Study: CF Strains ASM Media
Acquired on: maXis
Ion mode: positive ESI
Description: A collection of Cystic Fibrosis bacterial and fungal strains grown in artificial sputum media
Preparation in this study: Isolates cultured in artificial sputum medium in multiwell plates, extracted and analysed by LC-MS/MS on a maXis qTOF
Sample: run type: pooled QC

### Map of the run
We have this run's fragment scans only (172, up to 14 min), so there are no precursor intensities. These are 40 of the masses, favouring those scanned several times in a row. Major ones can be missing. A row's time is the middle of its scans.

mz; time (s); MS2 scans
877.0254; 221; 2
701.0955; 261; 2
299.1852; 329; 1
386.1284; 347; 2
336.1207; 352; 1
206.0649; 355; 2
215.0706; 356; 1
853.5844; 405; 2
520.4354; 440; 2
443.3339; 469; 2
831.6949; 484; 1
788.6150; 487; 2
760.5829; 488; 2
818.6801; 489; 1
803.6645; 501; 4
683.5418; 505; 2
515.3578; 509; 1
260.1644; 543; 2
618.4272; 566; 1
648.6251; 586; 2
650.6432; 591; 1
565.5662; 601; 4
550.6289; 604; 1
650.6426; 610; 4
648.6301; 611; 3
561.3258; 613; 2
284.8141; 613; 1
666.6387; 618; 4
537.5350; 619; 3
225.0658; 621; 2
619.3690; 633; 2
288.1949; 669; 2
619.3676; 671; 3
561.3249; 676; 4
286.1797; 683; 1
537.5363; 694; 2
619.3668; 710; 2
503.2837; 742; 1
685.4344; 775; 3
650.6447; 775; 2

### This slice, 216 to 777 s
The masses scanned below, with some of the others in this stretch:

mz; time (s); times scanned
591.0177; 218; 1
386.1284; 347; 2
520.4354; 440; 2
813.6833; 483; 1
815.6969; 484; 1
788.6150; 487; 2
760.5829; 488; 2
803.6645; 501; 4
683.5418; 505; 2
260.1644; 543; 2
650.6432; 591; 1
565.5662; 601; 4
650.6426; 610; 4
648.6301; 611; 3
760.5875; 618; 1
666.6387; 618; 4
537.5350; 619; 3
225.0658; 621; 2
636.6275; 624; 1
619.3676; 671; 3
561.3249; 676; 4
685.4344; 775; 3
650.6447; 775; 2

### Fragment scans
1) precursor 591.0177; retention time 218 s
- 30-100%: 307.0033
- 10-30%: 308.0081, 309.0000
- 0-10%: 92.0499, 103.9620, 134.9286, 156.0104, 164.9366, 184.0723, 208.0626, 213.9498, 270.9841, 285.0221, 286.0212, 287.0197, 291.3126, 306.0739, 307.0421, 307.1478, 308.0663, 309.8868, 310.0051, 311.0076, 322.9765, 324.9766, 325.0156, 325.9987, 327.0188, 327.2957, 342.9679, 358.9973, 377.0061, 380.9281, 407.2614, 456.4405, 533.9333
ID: Composition C20H18Cl2N8NaO4S2+; not identified further. Estimated probability 0.97. Class: Benzene and substituted derivatives.

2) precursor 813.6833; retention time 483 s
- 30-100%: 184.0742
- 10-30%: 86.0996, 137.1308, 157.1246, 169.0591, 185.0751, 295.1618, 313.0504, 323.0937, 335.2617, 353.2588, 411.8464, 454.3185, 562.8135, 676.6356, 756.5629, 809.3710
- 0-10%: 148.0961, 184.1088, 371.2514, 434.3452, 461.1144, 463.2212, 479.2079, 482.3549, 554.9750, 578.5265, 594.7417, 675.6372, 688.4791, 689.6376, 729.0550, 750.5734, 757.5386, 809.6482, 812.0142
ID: SM 42:2;O2, C47H93N2O6P, [M+H]+; sphingomyelin by its class-specific fragments.
Peak assignments: 148.0961: C6H14NO3+; 184.1088: C6H19NO3P+; 578.5265: C33H73NO4P+; 676.6356: C40H87NO4P+

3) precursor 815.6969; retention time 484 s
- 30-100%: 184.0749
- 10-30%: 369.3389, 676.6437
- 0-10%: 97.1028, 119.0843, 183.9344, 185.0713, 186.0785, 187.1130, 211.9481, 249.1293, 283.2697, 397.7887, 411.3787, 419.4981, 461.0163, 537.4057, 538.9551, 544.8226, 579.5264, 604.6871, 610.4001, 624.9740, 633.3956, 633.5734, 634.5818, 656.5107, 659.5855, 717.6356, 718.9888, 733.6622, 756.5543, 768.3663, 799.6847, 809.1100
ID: Lipid: SM 42:1;O2 (C47H95N2O6P, [M+H]+). Sum composition; the individual chains are not resolved.
Peak assignments: 119.0843: C9H11+; 187.1130: C13H15O+; 249.1293: C18H17O+; 537.4057: C27H58N2O6P+

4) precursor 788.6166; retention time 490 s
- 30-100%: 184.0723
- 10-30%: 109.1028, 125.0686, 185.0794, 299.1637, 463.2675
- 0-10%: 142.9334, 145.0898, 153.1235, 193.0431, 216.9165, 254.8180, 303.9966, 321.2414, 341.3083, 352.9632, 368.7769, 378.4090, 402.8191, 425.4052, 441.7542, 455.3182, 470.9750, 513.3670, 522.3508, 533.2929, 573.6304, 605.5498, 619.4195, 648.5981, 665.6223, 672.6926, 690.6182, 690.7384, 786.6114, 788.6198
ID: PC 36:1, C44H86NO8P, [M+H]+; phosphatidylcholine by its class-specific fragments. Only the total of carbons and double bonds is known.
Peak assignments: 184.0723: C5H15NO4P+; 185.0794: C9H13O4+; 321.2414: C20H33O3+; 378.4090: C26H52N+; 573.6304: C41H81+; 605.5498: C39H73O4+; 690.6182: C40H85NO5P+ (C4H2O3 lost); 788.6198: precursor

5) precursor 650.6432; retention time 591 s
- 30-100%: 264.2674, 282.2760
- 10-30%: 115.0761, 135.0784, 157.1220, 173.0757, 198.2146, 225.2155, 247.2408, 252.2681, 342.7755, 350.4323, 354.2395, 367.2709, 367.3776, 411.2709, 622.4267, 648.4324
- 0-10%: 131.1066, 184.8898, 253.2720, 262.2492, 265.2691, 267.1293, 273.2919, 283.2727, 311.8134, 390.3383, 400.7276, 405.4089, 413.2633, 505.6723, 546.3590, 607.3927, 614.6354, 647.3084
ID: ceramide; Cer 18:1;O2/24:0; C42H83NO3; [M+H]+.
Peak assignments: 115.0761: C6H11O2+; 131.1066: C7H15O2+; 157.1220: C9H17O2+; 247.2408: C18H31+; 252.2681: C17H34N+; 264.2674: C18H34N+; 405.4089: C28H53O+

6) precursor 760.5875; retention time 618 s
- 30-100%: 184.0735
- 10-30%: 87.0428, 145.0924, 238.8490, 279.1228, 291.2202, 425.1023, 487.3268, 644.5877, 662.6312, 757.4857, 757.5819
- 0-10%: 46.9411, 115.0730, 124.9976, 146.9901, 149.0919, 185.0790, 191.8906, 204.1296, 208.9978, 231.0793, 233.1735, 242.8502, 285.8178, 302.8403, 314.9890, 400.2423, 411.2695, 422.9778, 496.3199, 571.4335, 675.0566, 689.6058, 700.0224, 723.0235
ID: Lipid: PC 34:1 (C42H82NO8P, [M+H]+). Sum composition; the individual chains are not resolved.
Peak assignments: 87.0428: C4H7O2+; 184.0735: C5H15NO4P+; 233.1735: C12H25O4+; 279.1228: C15H19O5+; 571.4335: C29H64O8P+

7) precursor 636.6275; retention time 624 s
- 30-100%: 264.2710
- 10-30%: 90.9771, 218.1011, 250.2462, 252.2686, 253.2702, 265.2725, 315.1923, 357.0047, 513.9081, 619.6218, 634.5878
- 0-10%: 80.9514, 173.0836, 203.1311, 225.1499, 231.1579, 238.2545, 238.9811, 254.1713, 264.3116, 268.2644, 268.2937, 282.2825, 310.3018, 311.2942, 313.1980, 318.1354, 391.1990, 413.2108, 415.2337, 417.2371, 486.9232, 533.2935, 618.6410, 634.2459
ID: Level 3: Cer 18:1;O2/23:0 | C41H81NO3 | [M+H]+.
Peak assignments: 225.1499: C13H21O3+; 238.2545: C16H32N+; 252.2686: C17H34N+; 268.2644: C17H34NO+; 311.2942: C20H39O2+

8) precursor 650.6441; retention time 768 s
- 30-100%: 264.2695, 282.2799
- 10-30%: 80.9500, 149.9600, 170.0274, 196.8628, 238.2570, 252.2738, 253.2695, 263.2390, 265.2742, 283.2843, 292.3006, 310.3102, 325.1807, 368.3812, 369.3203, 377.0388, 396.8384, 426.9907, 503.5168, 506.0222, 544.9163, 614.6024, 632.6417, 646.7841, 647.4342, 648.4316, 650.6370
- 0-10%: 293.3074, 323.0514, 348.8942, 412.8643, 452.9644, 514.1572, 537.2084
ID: The fragments point to ceramide: Cer 18:1;O2/24:0, C42H83NO3, [M+H]+.
Peak assignments: 263.2390: C18H31O+; 264.2695: C18H34N+; 282.2799: C18H36NO+; 292.3006: C20H38N+; 310.3102: C20H40NO+; 503.5168: C35H67O+; 650.6370: precursor

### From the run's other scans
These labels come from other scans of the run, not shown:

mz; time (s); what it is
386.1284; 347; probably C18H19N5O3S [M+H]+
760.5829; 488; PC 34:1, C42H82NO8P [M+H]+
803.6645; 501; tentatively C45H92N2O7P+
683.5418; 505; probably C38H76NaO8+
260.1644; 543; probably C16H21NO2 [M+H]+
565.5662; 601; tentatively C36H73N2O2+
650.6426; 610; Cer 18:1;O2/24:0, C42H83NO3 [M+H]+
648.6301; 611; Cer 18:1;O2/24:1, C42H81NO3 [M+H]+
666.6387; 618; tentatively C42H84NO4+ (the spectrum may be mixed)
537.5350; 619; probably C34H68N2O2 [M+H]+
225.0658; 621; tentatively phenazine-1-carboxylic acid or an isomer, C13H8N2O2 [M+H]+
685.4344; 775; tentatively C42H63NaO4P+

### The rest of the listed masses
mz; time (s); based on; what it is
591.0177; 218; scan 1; C20H18Cl2N8NaO4S2+
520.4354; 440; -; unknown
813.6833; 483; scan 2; SM 42:2;O2, C47H93N2O6P [M+H]+
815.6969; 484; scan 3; SM 42:1;O2, C47H95N2O6P [M+H]+
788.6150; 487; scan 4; PC 36:1, C44H86NO8P [M+H]+
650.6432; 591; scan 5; Cer 18:1;O2/24:0, C42H83NO3 [M+H]+
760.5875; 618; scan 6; PC 34:1, C42H82NO8P [M+H]+
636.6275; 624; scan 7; Cer 18:1;O2/23:0, C41H81NO3 [M+H]+
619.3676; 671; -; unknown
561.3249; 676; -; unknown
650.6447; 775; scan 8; Cer 18:1;O2/24:0, C42H83NO3 [M+H]+